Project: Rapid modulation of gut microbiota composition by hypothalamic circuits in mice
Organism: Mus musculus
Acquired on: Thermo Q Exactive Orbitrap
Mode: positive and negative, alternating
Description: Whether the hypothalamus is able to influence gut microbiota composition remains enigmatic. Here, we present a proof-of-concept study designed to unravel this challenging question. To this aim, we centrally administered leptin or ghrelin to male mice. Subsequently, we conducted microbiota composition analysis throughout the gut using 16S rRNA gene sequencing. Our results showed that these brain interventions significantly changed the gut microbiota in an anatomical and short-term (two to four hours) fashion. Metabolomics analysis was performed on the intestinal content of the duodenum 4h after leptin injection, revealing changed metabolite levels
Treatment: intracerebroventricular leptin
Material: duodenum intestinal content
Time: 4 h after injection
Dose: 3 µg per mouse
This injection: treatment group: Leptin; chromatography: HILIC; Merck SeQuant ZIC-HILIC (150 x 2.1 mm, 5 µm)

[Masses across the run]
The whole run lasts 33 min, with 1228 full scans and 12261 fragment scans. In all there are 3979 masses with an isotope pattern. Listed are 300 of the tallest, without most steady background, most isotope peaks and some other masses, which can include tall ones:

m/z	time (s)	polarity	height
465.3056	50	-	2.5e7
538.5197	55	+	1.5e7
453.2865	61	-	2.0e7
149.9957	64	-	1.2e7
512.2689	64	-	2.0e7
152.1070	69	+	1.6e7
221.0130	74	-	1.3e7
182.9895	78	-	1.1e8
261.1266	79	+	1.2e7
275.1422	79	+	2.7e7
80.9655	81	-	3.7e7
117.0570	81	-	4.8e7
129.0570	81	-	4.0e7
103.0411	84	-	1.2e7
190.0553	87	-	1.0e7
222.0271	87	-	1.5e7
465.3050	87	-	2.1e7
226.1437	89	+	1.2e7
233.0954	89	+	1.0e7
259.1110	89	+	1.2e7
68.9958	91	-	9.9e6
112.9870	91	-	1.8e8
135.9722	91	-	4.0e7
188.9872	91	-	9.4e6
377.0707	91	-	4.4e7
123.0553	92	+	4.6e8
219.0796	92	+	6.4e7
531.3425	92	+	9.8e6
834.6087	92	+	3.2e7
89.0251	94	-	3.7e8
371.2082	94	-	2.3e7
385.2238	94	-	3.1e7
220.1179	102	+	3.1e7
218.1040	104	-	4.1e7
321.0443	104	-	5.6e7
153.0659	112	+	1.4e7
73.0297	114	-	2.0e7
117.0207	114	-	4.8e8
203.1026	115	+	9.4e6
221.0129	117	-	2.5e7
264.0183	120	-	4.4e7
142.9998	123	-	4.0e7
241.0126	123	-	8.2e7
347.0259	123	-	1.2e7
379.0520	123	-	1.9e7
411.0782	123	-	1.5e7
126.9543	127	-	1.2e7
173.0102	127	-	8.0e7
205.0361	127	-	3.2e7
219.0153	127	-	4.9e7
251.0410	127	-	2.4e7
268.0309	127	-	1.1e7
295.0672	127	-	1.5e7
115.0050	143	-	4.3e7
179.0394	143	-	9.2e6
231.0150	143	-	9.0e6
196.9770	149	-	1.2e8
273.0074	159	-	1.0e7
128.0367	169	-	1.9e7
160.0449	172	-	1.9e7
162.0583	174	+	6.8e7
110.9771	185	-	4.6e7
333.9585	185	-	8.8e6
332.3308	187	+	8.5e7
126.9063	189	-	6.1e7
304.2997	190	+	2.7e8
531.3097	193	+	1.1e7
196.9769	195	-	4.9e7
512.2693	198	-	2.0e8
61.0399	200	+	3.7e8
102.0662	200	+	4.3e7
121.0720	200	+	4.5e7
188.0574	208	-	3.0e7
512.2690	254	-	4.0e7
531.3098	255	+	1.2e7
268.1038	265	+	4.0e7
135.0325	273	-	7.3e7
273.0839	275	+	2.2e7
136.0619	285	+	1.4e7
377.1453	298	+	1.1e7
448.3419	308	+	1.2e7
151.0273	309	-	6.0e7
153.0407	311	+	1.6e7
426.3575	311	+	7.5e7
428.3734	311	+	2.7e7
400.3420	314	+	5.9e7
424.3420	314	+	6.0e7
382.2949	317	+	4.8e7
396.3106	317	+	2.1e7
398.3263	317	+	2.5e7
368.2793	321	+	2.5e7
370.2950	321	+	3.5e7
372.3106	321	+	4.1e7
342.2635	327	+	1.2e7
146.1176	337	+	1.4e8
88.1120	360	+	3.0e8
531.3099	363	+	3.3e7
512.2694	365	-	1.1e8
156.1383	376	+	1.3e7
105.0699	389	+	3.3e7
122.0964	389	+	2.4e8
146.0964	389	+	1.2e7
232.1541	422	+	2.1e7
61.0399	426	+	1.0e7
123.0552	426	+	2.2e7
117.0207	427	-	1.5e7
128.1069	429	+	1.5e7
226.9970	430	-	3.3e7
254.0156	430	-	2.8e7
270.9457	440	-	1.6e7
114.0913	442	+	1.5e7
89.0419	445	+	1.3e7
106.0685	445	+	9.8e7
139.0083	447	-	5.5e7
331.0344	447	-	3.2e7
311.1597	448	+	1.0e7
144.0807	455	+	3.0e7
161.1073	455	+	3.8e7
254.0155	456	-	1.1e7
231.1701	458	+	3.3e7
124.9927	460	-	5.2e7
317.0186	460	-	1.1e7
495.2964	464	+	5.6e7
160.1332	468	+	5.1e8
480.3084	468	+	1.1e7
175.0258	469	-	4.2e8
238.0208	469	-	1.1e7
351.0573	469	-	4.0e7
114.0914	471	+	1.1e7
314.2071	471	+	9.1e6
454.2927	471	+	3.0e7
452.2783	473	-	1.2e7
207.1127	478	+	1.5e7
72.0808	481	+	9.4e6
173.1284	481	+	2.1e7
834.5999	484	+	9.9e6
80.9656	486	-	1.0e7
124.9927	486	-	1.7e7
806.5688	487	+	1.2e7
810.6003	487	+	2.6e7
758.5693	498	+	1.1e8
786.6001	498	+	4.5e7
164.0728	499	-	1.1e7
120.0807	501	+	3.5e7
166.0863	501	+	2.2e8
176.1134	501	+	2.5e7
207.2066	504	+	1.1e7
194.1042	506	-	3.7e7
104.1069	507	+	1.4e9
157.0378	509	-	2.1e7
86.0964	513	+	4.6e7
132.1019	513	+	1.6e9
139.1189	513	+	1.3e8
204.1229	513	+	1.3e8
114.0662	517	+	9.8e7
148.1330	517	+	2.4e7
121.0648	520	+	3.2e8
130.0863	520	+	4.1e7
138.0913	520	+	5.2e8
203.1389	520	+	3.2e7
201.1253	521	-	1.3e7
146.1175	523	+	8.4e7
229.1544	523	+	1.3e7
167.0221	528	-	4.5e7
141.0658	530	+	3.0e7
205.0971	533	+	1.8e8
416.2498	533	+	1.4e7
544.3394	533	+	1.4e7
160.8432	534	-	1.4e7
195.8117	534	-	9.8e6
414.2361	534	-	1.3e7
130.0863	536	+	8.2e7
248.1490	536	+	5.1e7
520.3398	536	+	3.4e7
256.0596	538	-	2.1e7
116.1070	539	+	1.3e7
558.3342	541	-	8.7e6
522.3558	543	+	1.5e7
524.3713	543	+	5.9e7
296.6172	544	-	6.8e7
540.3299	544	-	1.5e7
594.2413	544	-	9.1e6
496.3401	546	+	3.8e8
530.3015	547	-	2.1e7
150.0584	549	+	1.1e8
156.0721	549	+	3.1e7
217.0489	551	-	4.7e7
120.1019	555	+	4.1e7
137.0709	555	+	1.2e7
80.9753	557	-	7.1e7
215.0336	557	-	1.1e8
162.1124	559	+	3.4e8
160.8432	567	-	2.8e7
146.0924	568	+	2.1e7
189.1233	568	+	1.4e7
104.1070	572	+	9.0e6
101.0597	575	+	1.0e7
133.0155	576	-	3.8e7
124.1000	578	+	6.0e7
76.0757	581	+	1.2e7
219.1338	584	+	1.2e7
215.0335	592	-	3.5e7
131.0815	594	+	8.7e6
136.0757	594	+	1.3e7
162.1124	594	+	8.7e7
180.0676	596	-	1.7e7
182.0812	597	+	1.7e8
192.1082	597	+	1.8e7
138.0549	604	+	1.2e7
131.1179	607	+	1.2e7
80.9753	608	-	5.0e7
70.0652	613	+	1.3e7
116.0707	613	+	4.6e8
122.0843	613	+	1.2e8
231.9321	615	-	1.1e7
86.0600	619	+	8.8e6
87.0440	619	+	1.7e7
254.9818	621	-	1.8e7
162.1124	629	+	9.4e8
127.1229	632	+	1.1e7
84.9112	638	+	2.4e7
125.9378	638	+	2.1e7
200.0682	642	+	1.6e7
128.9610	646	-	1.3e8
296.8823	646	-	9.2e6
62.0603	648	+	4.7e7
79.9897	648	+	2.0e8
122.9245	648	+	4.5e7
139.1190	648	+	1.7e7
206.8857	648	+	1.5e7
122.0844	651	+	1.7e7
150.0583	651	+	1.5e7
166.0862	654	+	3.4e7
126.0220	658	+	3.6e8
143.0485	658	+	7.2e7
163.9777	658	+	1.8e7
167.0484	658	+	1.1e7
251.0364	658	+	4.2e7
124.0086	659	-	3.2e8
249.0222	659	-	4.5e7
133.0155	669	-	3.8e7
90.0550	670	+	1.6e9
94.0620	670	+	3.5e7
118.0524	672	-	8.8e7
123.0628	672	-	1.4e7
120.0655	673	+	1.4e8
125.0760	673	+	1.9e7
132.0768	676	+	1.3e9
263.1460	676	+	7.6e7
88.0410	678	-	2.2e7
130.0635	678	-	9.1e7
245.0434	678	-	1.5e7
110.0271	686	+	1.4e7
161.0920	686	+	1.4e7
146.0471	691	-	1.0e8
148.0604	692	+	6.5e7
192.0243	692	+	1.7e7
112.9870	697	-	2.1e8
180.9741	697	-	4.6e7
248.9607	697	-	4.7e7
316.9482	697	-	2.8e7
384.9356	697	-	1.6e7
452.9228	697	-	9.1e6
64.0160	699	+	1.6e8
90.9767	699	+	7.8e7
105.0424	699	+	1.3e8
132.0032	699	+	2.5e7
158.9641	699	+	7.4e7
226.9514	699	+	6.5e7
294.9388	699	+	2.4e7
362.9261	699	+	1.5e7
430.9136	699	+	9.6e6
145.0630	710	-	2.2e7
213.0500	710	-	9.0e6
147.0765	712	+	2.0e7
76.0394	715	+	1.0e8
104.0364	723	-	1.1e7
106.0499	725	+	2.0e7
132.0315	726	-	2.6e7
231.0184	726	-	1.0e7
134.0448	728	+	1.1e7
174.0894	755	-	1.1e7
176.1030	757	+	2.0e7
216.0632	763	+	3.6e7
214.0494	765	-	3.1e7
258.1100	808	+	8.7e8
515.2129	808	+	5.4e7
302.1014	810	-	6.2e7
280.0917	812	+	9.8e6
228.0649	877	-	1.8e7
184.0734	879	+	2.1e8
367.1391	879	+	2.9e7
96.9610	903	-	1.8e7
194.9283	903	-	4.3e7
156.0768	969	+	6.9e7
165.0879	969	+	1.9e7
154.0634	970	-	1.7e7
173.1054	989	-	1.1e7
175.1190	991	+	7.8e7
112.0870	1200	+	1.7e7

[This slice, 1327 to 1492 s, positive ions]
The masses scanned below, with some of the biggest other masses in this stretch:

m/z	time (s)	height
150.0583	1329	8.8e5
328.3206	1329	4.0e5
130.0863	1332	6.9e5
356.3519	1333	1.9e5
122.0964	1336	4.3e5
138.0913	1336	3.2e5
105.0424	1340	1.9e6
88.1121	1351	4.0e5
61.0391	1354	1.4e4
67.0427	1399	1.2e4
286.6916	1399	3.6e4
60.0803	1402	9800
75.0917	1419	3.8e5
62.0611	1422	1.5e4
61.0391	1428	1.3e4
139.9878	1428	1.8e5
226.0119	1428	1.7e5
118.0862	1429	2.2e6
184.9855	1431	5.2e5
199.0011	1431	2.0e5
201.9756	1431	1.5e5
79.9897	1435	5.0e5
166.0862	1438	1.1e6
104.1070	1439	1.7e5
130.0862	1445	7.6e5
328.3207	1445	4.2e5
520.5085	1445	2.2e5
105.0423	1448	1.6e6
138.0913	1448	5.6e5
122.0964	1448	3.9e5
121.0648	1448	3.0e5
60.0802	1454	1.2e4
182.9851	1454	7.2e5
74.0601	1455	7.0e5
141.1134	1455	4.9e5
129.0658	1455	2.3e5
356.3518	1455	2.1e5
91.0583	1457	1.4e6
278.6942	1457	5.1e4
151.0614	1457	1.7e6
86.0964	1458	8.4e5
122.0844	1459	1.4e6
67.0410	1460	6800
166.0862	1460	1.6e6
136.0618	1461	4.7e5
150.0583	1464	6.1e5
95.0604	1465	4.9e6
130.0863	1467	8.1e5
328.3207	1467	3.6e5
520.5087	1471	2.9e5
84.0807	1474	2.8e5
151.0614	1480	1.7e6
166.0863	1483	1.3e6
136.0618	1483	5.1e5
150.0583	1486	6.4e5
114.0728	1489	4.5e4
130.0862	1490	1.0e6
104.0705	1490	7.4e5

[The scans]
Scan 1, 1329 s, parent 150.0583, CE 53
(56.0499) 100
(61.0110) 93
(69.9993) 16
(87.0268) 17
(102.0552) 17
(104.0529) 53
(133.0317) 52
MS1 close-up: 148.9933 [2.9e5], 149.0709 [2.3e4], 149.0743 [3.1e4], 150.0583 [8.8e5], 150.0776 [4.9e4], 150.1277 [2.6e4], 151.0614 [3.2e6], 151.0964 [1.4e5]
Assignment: Methionine, C5H11NO2S, [M+H]+, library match (level 2). SMILES CSCCC(N)C(=O)O.
Assigned peaks:
56.0499: C3H6N+ (C2H6O2S lost)
61.0110: C2H5S+ (C3H7NO2 lost)
87.0268: C4H7S+ (CH5NO2 lost)
102.0552: C4H8NO2+ (CH4S lost)
104.0529: C4H10NS+ (CH2O2 lost)
133.0317: C5H9O2S+ (NH3 lost)

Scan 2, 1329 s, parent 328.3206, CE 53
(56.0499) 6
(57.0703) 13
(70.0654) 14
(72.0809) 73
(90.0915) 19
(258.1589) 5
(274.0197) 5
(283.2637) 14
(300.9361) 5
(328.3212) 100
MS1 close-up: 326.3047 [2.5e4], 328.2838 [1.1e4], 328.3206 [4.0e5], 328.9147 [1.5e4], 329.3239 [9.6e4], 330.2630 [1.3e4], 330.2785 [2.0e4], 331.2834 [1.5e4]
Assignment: C20H42NO2+; most likely C20H41NO2 as [M+H]+. No structure assigned. Class: Fatty Acyls.
Assigned peaks:
56.0499: C3H6N+
57.0703: C4H9+
70.0654: C4H8N+
72.0809: C4H10N+
90.0915: C4H12NO+
283.2637: C18H35O2+ (C2H7N lost)
328.3212: C20H42NO2+ (precursor)
Possible structures for C20H41NO2 [M+H]+ (probability):
16% 2-(dimethylamino)ethyl hexadecanoate, CCCCCCCCCCCCCCCC(=O)OCCN(C)C
9% 1-(dimethylamino)ethyl hexadecanoate, CCCCCCCCCCCCCCCC(=O)OC(C)N(C)C
75% something else

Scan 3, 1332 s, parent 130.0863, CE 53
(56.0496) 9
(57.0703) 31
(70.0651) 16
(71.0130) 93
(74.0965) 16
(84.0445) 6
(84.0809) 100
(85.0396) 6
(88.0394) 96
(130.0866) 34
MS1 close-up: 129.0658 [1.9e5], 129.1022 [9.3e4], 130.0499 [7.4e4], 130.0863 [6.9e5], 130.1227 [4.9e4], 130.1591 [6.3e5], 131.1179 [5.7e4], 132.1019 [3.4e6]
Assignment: C6H12NO2+; most likely C6H11NO2 as [M+H]+. No structure assigned. Class: Carboxylic acids and derivatives.
Assigned peaks:
56.0496: C3H6N+ (C3H6O2 lost)
57.0703: C4H9+ (C2H3NO2 lost)
70.0651: C4H8N+ (C2H4O2 lost)
71.0130: C3H3O2+ (C3H9N lost)
74.0965: C4H12N+ (C2O2 lost)
84.0445: C4H6NO+ (C2H6O lost)
84.0809: C5H10N+ (CH2O2 lost)
88.0394: C3H6NO2+ (C3H6 lost)
130.0866: C6H12NO2+ (precursor)
Possible structures for C6H11NO2 [M+H]+ (probability):
34% Pipecolic acid, O=C(O)C1CCCCN1
4% 2-iminohexanoic acid, CCCCC(=N)C(=O)O
62% something else

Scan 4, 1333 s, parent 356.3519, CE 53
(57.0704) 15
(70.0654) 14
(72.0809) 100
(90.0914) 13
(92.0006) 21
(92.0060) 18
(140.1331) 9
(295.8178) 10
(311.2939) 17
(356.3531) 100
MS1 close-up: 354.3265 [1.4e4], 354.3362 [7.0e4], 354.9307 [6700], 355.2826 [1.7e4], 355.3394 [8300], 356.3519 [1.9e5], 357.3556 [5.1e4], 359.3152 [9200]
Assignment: C22H46NO2+; most likely C22H45NO2 as [M+H]+. No structure assigned. Class: Fatty Acyls.
Assigned peaks:
57.0704: C4H9+
70.0654: C4H8N+
72.0809: C4H10N+
90.0914: C4H12NO+
311.2939: C20H39O2+ (C2H7N lost)
356.3531: C22H46NO2+ (precursor)
Possible structures for C22H45NO2 [M+H]+ (probability):
28% 2-(dimethylamino)ethyl octadecanoate, CCCCCCCCCCCCCCCCCC(=O)OCCN(C)C
4% 1-(dimethylamino)ethyl octadecanoate, CCCCCCCCCCCCCCCCCC(=O)OC(C)N(C)C
68% something else

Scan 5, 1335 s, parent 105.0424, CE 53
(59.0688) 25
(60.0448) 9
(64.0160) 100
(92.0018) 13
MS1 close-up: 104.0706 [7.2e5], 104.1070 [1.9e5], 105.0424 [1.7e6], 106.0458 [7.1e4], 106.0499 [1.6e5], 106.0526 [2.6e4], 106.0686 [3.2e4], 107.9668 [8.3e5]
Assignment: Composition C4H6N2Na+; not identified further. This ion alone may not settle the call.
Assigned peaks:
64.0160: C2H3NNa+ (C2H3N lost)

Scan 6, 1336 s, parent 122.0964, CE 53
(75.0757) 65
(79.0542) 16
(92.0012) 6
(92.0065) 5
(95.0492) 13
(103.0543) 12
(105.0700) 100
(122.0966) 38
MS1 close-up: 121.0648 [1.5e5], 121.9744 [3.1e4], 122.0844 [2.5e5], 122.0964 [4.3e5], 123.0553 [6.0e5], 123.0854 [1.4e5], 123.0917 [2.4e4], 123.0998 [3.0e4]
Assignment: Composition C8H12N+; not identified further.
Assigned peaks:
79.0542: C6H7+ (C2H5N lost)
105.0700: C8H9+ (NH3 lost)
122.0966: C8H12N+ (precursor)

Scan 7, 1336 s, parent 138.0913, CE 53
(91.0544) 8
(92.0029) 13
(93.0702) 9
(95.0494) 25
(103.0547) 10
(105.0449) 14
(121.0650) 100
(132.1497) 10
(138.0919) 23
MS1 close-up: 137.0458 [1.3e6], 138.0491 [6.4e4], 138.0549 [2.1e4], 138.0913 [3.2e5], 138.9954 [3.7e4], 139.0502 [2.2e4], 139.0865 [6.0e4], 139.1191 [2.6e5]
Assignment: Composition C8H12NO+; not identified further. Class: Benzene and substituted derivatives.
Assigned peaks:
91.0544: C7H7+ (CH5NO lost)
93.0702: C7H9+ (CH3NO lost)
95.0494: C6H7O+ (C2H5N lost)
103.0547: C8H7+ (H2O + NH3 lost)
121.0650: C8H9O+ (NH3 lost)
138.0919: C8H12NO+ (precursor)

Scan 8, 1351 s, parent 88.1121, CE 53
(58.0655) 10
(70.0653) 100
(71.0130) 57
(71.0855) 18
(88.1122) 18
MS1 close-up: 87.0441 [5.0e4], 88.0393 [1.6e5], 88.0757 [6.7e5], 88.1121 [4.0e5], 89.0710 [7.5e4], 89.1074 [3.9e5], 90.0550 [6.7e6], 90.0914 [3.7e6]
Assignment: Composition C5H14N+; not identified further. The spectrum may be mixed.

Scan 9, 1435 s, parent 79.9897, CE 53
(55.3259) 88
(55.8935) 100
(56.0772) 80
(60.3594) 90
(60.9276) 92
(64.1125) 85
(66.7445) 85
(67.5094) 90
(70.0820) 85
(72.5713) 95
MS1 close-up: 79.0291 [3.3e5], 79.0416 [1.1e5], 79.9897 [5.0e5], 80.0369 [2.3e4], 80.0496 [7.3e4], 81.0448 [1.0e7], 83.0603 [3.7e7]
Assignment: Likely inorganic or metal-containing ion.

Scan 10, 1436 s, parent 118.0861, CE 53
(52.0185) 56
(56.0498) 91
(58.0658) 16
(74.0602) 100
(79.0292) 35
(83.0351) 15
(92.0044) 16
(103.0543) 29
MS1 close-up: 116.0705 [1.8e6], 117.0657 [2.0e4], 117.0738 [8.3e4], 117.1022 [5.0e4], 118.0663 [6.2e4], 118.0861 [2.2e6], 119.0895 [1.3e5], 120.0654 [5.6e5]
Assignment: Composition C5H12NO2+; not identified further.
Assigned peaks:
52.0185: C3H2N+
56.0498: C3H6N+ (C2H6O2 lost)
58.0658: C3H8N+ (C2H4O2 lost)
74.0602: C3H8NO+ (C2H4O lost)

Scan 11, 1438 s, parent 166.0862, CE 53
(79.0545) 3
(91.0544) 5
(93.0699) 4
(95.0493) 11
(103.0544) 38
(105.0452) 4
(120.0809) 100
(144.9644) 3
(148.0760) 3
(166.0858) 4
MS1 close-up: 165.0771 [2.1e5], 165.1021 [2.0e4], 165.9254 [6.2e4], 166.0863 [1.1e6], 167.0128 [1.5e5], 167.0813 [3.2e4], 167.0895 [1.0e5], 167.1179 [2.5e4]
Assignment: Level 2: Phenylalanine | C9H11NO2 | [M+H]+ | NC(Cc1ccccc1)C(=O)O. Belongs to Organic acids and derivatives > Carboxylic acids and derivatives.
Assigned peaks:
79.0545: C6H7+ from *c1ccccc1
91.0544: C7H7+ benzyl/tropylium
93.0699: C7H9+ from *Cc1ccccc1
95.0493: C6H7O+ (C3H5NO lost)
103.0544: C8H7+ (CH5NO2 lost)
120.0809: C8H10N+ phenylalanine immonium
166.0858: C9H12NO2+ (precursor)

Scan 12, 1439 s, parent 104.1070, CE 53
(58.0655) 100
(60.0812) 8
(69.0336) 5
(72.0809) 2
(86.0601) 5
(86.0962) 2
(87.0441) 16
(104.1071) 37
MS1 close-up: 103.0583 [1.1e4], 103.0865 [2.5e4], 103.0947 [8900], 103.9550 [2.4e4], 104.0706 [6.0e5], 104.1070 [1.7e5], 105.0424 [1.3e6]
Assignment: Composition C5H14NO+; not identified further. Class: Organonitrogen compounds.
Assigned peaks:
58.0655: C3H8N+ (C2H6O lost)
60.0812: C3H10N+ (C2H4O lost)
104.1071: C5H14NO+ (precursor)

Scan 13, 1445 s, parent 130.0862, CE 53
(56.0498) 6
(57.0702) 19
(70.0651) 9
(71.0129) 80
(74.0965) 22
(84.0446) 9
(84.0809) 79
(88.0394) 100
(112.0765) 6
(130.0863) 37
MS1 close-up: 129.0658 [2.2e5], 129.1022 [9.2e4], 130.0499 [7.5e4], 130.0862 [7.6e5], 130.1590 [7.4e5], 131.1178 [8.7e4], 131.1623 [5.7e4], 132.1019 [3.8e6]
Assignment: C6H12NO2+; most likely C6H11NO2 as [M+H]+. No structure assigned. Class: Carboxylic acids and derivatives.
Assigned peaks:
56.0498: C3H6N+ (C3H6O2 lost)
57.0702: C4H9+ (C2H3NO2 lost)
70.0651: C4H8N+ (C2H4O2 lost)
71.0129: C3H3O2+ (C3H9N lost)
74.0965: C4H12N+ (C2O2 lost)
84.0446: C4H6NO+ (C2H6O lost)
84.0809: C5H10N+ (CH2O2 lost)
88.0394: C3H6NO2+ (C3H6 lost)
112.0765: C6H10NO+ (H2O lost)
130.0863: C6H12NO2+ (precursor)
Possible structures for C6H11NO2 [M+H]+ (probability):
33% Pipecolic acid, O=C(O)C1CCCCN1
4% 2-iminohexanoic acid, CCCCC(=N)C(=O)O
63% something else

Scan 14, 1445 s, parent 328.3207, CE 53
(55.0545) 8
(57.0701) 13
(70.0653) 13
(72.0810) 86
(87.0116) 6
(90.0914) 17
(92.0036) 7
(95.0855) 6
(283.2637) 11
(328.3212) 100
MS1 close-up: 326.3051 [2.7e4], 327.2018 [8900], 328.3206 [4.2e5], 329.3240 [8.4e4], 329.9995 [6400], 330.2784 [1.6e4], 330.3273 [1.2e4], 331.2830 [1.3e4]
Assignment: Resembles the [M+H]+ spectrum of a known compound (CCCCCCCCCCCCCCCC(=O)NC(C(=O)O)C(C)C, m/z 356.3159); the precursor differs by -CO. 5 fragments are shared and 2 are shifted. So [M+H]+ of C20H41NO2. The formula is firmer than the structure.
Assigned peaks:
55.0545: C4H7+
57.0701: C4H9+
70.0653: C4H8N+
72.0810: C4H10N+
90.0914: C4H12NO+
95.0855: C7H11+
328.3212: C20H42NO2+ (precursor)

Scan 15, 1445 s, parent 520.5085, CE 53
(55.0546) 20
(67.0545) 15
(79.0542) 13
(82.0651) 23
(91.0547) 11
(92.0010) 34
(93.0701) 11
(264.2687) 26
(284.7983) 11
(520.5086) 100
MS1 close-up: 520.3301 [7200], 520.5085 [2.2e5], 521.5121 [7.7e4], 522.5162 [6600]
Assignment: ceramide; Cer 18:1;O2/16:0; C34H67NO3; [M+H-H2O]+.
Assigned peaks:
55.0546: C4H7+
67.0545: C5H7+
79.0542: C6H7+
82.0651: C5H8N+
91.0547: C7H7+
93.0701: C7H9+
264.2687: C18H34N+
520.5086: C34H66NO2+ (precursor)

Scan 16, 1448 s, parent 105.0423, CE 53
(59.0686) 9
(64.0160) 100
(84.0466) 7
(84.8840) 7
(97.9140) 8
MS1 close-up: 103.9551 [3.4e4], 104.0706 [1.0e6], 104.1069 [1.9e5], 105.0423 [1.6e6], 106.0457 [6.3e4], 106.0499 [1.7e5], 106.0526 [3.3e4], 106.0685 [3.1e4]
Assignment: Composition C4H6N2Na+; not identified further. This ion alone may not settle the call.
Assigned peaks:
64.0160: C2H3NNa+ (C2H3N lost)

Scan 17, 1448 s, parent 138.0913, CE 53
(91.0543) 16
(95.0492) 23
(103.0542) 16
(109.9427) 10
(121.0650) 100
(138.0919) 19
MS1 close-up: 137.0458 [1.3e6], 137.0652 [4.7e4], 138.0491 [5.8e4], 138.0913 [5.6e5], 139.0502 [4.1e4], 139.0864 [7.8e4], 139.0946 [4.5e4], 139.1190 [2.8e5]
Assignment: Composition C8H12NO+; not identified further.
Assigned peaks:
91.0543: C7H7+ (CH5NO lost)
95.0492: C6H7O+ (C2H5N lost)
103.0542: C8H7+ (H2O + NH3 lost)
121.0650: C8H9O+ (NH3 lost)
138.0919: C8H12NO+ (precursor)

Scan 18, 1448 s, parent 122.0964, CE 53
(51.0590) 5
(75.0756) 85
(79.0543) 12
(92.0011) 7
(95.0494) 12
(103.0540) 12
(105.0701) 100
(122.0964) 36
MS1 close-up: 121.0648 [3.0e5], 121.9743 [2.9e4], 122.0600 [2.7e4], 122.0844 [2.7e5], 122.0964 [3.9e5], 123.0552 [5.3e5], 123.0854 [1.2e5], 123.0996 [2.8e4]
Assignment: Composition C8H12N+; not identified further.
Assigned peaks:
79.0543: C6H7+ (C2H5N lost)
105.0701: C8H9+ (NH3 lost)
122.0964: C8H12N+ (precursor)

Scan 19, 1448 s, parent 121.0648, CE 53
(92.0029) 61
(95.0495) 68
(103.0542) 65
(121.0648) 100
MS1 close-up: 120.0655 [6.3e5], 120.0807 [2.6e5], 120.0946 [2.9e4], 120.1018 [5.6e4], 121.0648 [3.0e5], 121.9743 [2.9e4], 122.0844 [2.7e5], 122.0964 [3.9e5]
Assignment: Composition C8H9O+; not identified further.
Assigned peaks:
95.0495: C6H7O+ (C2H2 lost)
103.0542: C8H7+ (H2O lost)
121.0648: C8H9O+ (precursor)

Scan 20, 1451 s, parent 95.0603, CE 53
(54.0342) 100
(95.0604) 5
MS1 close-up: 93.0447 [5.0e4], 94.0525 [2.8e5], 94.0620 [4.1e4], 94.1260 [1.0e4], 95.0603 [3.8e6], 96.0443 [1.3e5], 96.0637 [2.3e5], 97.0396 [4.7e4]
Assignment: Composition C5H7N2+; not identified further.
Assigned peaks:
54.0342: C3H4N+ (C2H3N lost)
95.0604: C5H7N2+ (precursor)

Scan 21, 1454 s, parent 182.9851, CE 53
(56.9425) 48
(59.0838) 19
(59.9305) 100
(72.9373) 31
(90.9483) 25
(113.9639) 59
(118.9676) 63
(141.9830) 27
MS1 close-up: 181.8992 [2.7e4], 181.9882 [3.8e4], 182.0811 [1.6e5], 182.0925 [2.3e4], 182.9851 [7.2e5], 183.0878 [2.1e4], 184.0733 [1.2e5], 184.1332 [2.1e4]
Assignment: Likely inorganic or metal-containing ion.

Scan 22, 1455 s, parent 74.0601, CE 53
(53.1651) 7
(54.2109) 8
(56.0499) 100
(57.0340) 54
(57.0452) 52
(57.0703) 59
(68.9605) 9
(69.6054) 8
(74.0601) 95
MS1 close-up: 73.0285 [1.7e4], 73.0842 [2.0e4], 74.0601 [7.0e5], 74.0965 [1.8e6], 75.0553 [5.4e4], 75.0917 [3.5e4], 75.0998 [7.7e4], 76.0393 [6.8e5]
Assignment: C3H8NO+; most likely C3H7NO as [M+H]+. No structure assigned. This scan alone may not settle the call. The spectrum may be mixed.
Assigned peaks:
56.0499: C3H6N+ (H2O lost)
57.0340: C3H5O+ (NH3 lost)
74.0601: C3H8NO+ (precursor)
Possible structures for C3H7NO [M+H]+ (probability):
14% Propanamide, CCC(N)=O
13% Aminoacetone, CC(=O)CN
5% 3-Aminopropanal, NCCC=O
3% 2-aminocyclopropan-1-ol, NC1CC1O
65% something else

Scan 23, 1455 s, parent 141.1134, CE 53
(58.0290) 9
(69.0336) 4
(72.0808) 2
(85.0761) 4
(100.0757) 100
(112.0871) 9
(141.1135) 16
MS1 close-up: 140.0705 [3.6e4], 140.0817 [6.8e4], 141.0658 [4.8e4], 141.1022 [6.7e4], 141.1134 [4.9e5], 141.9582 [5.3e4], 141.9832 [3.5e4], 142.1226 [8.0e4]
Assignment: Composition C6H13N4+; not identified further.

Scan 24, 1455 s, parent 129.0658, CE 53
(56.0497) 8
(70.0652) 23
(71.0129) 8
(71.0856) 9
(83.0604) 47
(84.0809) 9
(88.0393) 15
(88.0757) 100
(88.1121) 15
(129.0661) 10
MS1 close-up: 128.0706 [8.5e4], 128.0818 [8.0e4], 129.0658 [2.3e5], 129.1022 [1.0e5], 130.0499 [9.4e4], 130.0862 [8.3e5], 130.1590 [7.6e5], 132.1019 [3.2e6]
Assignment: C5H9N2O2+; most likely C5H8N2O2 as [M+H]+. No structure assigned. Some main peaks are unassigned, so the spectrum may be mixed.

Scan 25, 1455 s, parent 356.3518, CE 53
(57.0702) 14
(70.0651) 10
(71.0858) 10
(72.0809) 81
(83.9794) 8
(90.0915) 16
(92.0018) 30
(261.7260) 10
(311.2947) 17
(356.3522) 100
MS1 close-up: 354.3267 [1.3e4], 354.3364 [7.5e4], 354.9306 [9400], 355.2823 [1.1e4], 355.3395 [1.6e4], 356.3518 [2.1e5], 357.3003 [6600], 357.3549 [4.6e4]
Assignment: C22H46NO2+; most likely C22H45NO2 as [M+H]+. No structure assigned.
Assigned peaks:
57.0702: C4H9+
70.0651: C4H8N+
71.0858: C5H11+
72.0809: C4H10N+
90.0915: C4H12NO+
311.2947: C20H39O2+ (C2H7N lost)
356.3522: C22H46NO2+ (precursor)
Possible structures for C22H45NO2 [M+H]+ (probability):
28% 2-(dimethylamino)ethyl octadecanoate, CCCCCCCCCCCCCCCCCC(=O)OCCN(C)C
4% 1-(dimethylamino)ethyl octadecanoate, CCCCCCCCCCCCCCCCCC(=O)OC(C)N(C)C
68% something else

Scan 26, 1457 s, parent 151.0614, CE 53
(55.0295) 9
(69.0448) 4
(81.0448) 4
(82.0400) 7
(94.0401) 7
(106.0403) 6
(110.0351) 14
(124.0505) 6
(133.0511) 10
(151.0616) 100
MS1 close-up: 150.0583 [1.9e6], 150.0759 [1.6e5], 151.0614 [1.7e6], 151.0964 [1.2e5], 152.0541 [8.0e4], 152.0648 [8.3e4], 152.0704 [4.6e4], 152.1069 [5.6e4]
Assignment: Level 3: related to the [M+H]+ ion of Hypoxanthine, O=c1[nH]cnc2[nH]cnc12, with +CH2 (+14.0157 Da). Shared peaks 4, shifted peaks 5. Formula C6H6N4O, [M+H]+. Treat the relationship as a lead only.
Assigned peaks:
55.0295: C2H3N2+ (C4H4N2O lost)
69.0448: C3H5N2+ (C3H2N2O lost)
81.0448: C4H5N2+ (C2H2N2O lost)
82.0400: C3H4N3+ (C3H3NO lost)
94.0401: C4H4N3+ (C2H3NO lost)
106.0403: C5H4N3+ (CH3NO lost)
110.0351: C4H4N3O+ (C2H3N lost)
124.0505: C5H6N3O+ (HCN lost)
133.0511: C6H5N4+ (H2O lost)
151.0616: C6H7N4O+ (precursor)

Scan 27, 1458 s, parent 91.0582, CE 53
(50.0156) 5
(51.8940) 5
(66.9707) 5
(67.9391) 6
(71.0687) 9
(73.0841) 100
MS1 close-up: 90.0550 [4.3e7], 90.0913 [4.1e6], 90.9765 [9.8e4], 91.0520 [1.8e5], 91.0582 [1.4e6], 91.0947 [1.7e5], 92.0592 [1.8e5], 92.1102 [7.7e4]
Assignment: Tentative composition C3H8NO2+. The selected precursor is its M+1 isotope peak.

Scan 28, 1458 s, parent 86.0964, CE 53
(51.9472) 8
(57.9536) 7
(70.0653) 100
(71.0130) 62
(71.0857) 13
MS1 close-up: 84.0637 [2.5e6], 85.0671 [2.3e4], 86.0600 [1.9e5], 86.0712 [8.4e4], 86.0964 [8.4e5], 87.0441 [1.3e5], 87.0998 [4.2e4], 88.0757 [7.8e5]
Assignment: C5H12N+; most likely C5H11N as [M+H]+. No structure assigned.
Assigned peaks:
70.0653: C4H8N+ (CH4 lost)

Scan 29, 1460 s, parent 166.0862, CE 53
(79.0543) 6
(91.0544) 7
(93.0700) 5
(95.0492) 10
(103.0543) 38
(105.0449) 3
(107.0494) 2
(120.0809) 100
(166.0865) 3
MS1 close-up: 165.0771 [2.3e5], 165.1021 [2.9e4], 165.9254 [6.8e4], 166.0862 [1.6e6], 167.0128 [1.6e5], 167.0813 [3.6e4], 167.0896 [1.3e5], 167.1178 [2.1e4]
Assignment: Phenylalanine, C9H11NO2, [M+H]+, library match (level 2). SMILES NC(Cc1ccccc1)C(=O)O. Class: Organic acids and derivatives / Carboxylic acids and derivatives.
Assigned peaks:
79.0543: C6H7+ from *c1ccccc1
91.0544: C7H7+ benzyl/tropylium
93.0700: C7H9+ from *Cc1ccccc1
95.0492: C6H7O+ (C3H5NO lost)
103.0543: C8H7+ (CH5NO2 lost)
107.0494: C7H7O+ (C2H5NO lost)
120.0809: C8H10N+ phenylalanine immonium
166.0865: C9H12NO2+ (precursor)

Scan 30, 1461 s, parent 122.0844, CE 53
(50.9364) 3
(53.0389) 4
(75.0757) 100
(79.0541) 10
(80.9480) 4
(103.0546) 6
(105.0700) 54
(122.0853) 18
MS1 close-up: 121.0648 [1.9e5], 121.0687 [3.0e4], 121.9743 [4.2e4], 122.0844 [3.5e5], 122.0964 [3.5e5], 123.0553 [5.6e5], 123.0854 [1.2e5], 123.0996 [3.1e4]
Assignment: Low-mass fragments fit 79.0541 C6H7+. The spectrum may be mixed.

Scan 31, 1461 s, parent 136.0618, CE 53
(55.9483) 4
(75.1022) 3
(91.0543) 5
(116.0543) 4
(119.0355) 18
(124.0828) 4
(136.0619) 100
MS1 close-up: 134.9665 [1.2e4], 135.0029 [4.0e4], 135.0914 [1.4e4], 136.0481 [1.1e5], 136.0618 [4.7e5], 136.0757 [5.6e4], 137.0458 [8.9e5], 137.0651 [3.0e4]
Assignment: Composition C5H6N5+; not identified further.

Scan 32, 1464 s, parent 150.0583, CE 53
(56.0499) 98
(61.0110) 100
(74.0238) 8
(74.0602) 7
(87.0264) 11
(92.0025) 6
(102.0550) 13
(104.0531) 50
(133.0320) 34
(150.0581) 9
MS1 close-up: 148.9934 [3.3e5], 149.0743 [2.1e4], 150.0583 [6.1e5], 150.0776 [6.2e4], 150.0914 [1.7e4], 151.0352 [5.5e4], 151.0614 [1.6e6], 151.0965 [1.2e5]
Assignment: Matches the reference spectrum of Methionine. Formula C5H11NO2S, ion [M+H]+, structure CSCCC(N)C(=O)O.
Assigned peaks:
56.0499: C3H6N+ (C2H6O2S lost)
61.0110: C2H5S+ (C3H7NO2 lost)
74.0238: C2H4NO2+ (C3H8S lost)
74.0602: C3H8NO+ (C2H4OS lost)
87.0264: C4H7S+ (CH5NO2 lost)
102.0550: C4H8NO2+ (CH4S lost)
104.0531: C4H10NS+ (CH2O2 lost)
133.0320: C5H9O2S+ (NH3 lost)
150.0581: C5H12NO2S+ (precursor)

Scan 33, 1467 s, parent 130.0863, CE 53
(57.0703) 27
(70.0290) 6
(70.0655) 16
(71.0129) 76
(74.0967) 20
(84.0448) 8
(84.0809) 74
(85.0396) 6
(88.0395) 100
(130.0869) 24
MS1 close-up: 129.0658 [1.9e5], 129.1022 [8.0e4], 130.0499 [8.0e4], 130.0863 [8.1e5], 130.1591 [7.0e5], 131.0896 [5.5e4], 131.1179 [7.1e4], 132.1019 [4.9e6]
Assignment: C6H12NO2+; most likely C6H11NO2 as [M+H]+. No structure assigned. Class: Carboxylic acids and derivatives.
Assigned peaks:
57.0703: C4H9+ (C2H3NO2 lost)
70.0290: C3H4NO+ (C3H8O lost)
70.0655: C4H8N+ (C2H4O2 lost)
71.0129: C3H3O2+ (C3H9N lost)
74.0967: C4H12N+ (C2O2 lost)
84.0448: C4H6NO+ (C2H6O lost)
84.0809: C5H10N+ (CH2O2 lost)
88.0395: C3H6NO2+ (C3H6 lost)
130.0869: C6H12NO2+ (precursor)
Possible structures for C6H11NO2 [M+H]+ (probability):
33% Pipecolic acid, O=C(O)C1CCCCN1
4% 2-iminohexanoic acid, CCCCC(=N)C(=O)O
63% something else

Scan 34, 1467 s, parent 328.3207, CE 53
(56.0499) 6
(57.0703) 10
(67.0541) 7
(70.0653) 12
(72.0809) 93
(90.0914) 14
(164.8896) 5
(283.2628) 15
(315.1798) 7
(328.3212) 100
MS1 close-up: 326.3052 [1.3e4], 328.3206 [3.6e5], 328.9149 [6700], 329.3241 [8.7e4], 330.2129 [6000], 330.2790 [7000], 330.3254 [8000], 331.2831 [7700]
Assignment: C20H42NO2+; most likely C20H41NO2 as [M+H]+. No structure assigned. Class: Fatty Acyls.
Assigned peaks:
56.0499: C3H6N+
57.0703: C4H9+
67.0541: C5H7+
70.0653: C4H8N+
72.0809: C4H10N+
90.0914: C4H12NO+
283.2628: C18H35O2+ (C2H7N lost)
328.3212: C20H42NO2+ (precursor)
Possible structures for C20H41NO2 [M+H]+ (probability):
16% 2-(dimethylamino)ethyl hexadecanoate, CCCCCCCCCCCCCCCC(=O)OCCN(C)C
9% 1-(dimethylamino)ethyl hexadecanoate, CCCCCCCCCCCCCCCC(=O)OC(C)N(C)C
75% something else

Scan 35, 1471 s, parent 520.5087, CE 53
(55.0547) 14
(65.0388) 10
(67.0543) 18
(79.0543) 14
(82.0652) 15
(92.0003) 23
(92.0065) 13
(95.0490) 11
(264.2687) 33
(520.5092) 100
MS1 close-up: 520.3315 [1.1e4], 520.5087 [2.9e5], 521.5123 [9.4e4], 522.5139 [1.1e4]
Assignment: ceramide; Cer 18:1;O2/16:0; C34H67NO3; [M+H-H2O]+. Double-bond positions are not determined.
Assigned peaks:
55.0547: C4H7+
65.0388: C5H5+
67.0543: C5H7+
79.0543: C6H7+
82.0652: C5H8N+
95.0490: C6H7O+
264.2687: C18H34N+
520.5092: C34H66NO2+ (precursor)

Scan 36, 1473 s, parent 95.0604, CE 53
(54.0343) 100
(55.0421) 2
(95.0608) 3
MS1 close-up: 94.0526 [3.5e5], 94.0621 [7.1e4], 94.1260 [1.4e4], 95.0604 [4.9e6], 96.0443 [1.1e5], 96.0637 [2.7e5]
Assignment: Composition C5H7N2+; not identified further.
Assigned peaks:
54.0343: C3H4N+ (C2H3N lost)
95.0608: C5H7N2+ (precursor)

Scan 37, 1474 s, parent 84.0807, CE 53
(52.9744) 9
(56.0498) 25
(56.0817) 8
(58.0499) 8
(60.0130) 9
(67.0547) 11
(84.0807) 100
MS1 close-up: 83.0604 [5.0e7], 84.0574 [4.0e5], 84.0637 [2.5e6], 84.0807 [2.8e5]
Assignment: Composition C5H10N+; not identified further.
Assigned peaks:
56.0498: C3H6N+ (C2H4 lost)
67.0547: C5H7+ (NH3 lost)
84.0807: C5H10N+ (precursor)

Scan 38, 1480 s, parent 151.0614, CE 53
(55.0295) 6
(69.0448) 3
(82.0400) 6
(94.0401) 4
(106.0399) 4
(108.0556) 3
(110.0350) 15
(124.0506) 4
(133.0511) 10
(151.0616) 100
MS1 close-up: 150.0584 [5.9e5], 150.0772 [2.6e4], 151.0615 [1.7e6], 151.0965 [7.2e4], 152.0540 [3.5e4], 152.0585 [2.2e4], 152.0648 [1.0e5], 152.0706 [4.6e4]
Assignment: Level 3: related to the [M+H]+ ion of Hypoxanthine, O=c1[nH]cnc2[nH]cnc12, with +CH2 (+14.0157 Da). (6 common, 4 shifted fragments) Likely C6H6N4O, observed as [M+H]+. The formula is firmer than the structure.
Assigned peaks:
55.0295: C2H3N2+ (C4H4N2O lost)
69.0448: C3H5N2+ (C3H2N2O lost)
82.0400: C3H4N3+ (C3H3NO lost)
94.0401: C4H4N3+ (C2H3NO lost)
106.0399: C5H4N3+ (CH3NO lost)
108.0556: C5H6N3+ (HNCO lost)
110.0350: C4H4N3O+ (C2H3N lost)
124.0506: C5H6N3O+ (HCN lost)
133.0511: C6H5N4+ (H2O lost)
151.0616: C6H7N4O+ (precursor)

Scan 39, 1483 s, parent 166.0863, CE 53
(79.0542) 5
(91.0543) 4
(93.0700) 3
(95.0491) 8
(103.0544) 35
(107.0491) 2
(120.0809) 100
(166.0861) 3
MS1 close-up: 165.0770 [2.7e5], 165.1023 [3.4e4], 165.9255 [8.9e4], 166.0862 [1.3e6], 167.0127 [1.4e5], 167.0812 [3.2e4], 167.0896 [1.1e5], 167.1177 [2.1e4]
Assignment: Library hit: Phenylalanine; C9H11NO2; [M+H]+; NC(Cc1ccccc1)C(=O)O. Belongs to Organic acids and derivatives > Carboxylic acids and derivatives.
Assigned peaks:
79.0542: C6H7+ from *c1ccccc1
91.0543: C7H7+ benzyl/tropylium
93.0700: C7H9+ from *Cc1ccccc1
95.0491: C6H7O+ (C3H5NO lost)
103.0544: C8H7+ (CH5NO2 lost)
107.0491: C7H7O+ (C2H5NO lost)
120.0809: C8H10N+ phenylalanine immonium
166.0861: C9H12NO2+ (precursor)

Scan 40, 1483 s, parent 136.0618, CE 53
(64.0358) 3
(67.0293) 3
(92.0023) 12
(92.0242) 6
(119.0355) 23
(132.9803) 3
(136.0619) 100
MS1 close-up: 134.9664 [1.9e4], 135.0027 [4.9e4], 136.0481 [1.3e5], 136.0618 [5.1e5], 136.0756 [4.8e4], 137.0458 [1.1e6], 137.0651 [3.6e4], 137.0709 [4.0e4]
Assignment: Composition C5H6N5+; not identified further. Class: Imidazopyrimidines.
Assigned peaks:
67.0293: C3H3N2+ (C2H3N3 lost)
92.0242: C4H2N3+ (CH4N2 lost)
119.0355: C5H3N4+ (NH3 lost)
136.0619: C5H6N5+ (precursor)

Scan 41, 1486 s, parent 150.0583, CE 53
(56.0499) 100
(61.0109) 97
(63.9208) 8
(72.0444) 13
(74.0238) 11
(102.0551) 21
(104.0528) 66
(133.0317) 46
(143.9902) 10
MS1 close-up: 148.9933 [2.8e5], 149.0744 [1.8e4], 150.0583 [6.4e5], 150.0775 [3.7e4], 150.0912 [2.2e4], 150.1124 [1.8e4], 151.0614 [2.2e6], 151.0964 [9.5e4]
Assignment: Neutral formula C5H11NO2S ([M+H]+); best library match Methionine, SMILES OC(=O)C(N)CCSC. Belongs to Carboxylic acids and derivatives.
Assigned peaks:
56.0499: C3H6N+ (C2H6O2S lost)
61.0109: C2H5S+ (C3H7NO2 lost)
102.0551: C4H8NO2+ (CH4S lost)
104.0528: C4H10NS+ (CH2O2 lost)
133.0317: C5H9O2S+ (NH3 lost)

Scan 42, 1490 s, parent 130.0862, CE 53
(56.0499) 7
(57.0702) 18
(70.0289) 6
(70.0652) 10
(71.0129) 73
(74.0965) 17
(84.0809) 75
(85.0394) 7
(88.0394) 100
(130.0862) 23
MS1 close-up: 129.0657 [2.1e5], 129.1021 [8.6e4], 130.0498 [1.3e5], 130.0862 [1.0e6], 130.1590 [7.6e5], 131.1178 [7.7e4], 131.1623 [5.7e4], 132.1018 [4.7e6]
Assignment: C6H12NO2+; most likely C6H11NO2 as [M+H]+. No structure assigned. Class: Carboxylic acids and derivatives.
Assigned peaks:
56.0499: C3H6N+ (C3H6O2 lost)
57.0702: C4H9+ (C2H3NO2 lost)
70.0289: C3H4NO+ (C3H8O lost)
70.0652: C4H8N+ (C2H4O2 lost)
71.0129: C3H3O2+ (C3H9N lost)
74.0965: C4H12N+ (C2O2 lost)
84.0809: C5H10N+ (CH2O2 lost)
88.0394: C3H6NO2+ (C3H6 lost)
130.0862: C6H12NO2+ (precursor)
Possible structures for C6H11NO2 [M+H]+ (probability):
34% Pipecolic acid, O=C(O)C1CCCCN1
4% 2-iminohexanoic acid, CCCCC(=N)C(=O)O
62% something else

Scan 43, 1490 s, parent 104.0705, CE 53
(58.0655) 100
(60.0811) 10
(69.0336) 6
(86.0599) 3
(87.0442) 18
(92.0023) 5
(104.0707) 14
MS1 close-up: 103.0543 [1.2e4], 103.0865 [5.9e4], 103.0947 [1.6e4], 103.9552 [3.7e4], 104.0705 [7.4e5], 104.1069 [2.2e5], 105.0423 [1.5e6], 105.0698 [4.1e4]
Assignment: C4H10NO2+; most likely C4H9NO2 as [M+H]+. No structure assigned.
Assigned peaks:
58.0655: C3H8N+ (CH2O2 lost)
60.0811: C3H10N+ (CO2 lost)
69.0336: C4H5O+ (H2O + NH3 lost)
87.0442: C4H7O2+ (NH3 lost)
104.0707: C4H10NO2+ (precursor)

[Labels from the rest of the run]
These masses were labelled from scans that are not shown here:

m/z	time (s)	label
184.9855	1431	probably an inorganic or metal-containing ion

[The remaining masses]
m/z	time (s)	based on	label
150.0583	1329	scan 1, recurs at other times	putatively Methionine, C5H11NO2S [M+H]+ (perhaps background, or a peak's tail)
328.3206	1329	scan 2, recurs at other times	probably C20H41NO2 [M+H]+ (perhaps background, or a peak's tail)
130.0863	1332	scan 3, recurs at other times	probably C6H11NO2 [M+H]+ (perhaps background, or a peak's tail)
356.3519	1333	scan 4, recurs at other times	probably C22H45NO2 [M+H]+ (perhaps background, or a peak's tail)
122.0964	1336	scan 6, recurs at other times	C8H12N+ (perhaps background, or a peak's tail)
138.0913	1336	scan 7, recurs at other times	C8H12NO+ (perhaps background, or a peak's tail)
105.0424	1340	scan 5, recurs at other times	probably C4H6N2Na+ (perhaps background, or a peak's tail)
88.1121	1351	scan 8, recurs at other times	probably C5H14N+ (the spectrum may be mixed) (perhaps background, or a peak's tail)
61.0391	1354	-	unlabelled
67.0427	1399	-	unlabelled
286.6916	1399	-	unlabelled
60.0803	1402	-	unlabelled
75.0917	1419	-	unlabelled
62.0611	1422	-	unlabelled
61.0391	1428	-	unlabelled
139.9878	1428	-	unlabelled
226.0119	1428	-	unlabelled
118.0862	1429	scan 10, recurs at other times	C5H12NO2+ (perhaps background, or a peak's tail)
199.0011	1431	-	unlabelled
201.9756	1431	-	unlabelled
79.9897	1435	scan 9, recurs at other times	probably an inorganic or metal-containing ion (perhaps background, or a peak's tail)
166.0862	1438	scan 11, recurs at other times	putatively Phenylalanine, C9H11NO2 [M+H]+ (perhaps background, or a peak's tail)
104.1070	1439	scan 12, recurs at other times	C5H14NO+ (perhaps background, or a peak's tail)
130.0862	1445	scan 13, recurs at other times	probably C6H11NO2 [M+H]+ (perhaps background, or a peak's tail)
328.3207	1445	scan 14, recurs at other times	probably C20H41NO2 [M+H]+ (perhaps background, or a peak's tail)
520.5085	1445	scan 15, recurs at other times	Cer 18:1;O2/16:0, C34H67NO3 [M+H-H2O]+ (perhaps background, or a peak's tail)
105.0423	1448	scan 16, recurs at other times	probably C4H6N2Na+ (perhaps background, or a peak's tail)
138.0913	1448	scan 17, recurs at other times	C8H12NO+ (perhaps background, or a peak's tail)
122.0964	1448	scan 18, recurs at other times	C8H12N+ (perhaps background, or a peak's tail)
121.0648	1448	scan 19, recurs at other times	C8H9O+ (perhaps background, or a peak's tail)
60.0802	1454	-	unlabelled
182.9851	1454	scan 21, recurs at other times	probably an inorganic or metal-containing ion (perhaps background, or a peak's tail)
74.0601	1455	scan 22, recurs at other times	probably C3H7NO [M+H]+ (the spectrum may be mixed) (perhaps background, or a peak's tail)
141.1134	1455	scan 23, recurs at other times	probably C6H13N4+ (perhaps background, or a peak's tail)
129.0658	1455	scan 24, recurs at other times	probably C5H8N2O2 [M+H]+ (the spectrum may be mixed) (perhaps background, or a peak's tail)
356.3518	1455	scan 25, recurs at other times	probably C22H45NO2 [M+H]+ (perhaps background, or a peak's tail)
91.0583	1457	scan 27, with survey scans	probably an isotope peak of 90.0550
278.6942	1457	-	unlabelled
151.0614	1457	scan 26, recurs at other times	probably C6H6N4O [M+H]+ (perhaps background, or a peak's tail)
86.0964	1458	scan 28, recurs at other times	probably C5H11N [M+H]+ (perhaps background, or a peak's tail)
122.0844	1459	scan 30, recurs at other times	unlabelled (perhaps background, or a peak's tail)
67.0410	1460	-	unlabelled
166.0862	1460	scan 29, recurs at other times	putatively Phenylalanine, C9H11NO2 [M+H]+ (perhaps background, or a peak's tail)
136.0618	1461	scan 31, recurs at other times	probably C5H6N5+ (perhaps background, or a peak's tail)
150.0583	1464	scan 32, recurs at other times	putatively Methionine, C5H11NO2S [M+H]+ (perhaps background, or a peak's tail)
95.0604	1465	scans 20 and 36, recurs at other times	C5H7N2+ (perhaps background, or a peak's tail)
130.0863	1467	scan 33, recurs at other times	probably C6H11NO2 [M+H]+ (perhaps background, or a peak's tail)
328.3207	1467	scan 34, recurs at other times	probably C20H41NO2 [M+H]+ (perhaps background, or a peak's tail)
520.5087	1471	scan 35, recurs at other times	Cer 18:1;O2/16:0, C34H67NO3 [M+H-H2O]+ (perhaps background, or a peak's tail)
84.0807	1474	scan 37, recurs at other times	C5H10N+ (perhaps background, or a peak's tail)
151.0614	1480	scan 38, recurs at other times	probably C6H6N4O [M+H]+ (perhaps background, or a peak's tail)
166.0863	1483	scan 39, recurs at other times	putatively Phenylalanine, C9H11NO2 [M+H]+ (perhaps background, or a peak's tail)
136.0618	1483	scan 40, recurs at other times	C5H6N5+ (perhaps background, or a peak's tail)
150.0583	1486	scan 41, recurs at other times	putatively Methionine, C5H11NO2S [M+H]+ (perhaps background, or a peak's tail)
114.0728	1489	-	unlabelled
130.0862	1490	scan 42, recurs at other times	probably C6H11NO2 [M+H]+ (perhaps background, or a peak's tail)
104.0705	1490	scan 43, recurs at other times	probably C4H9NO2 [M+H]+ (perhaps background, or a peak's tail)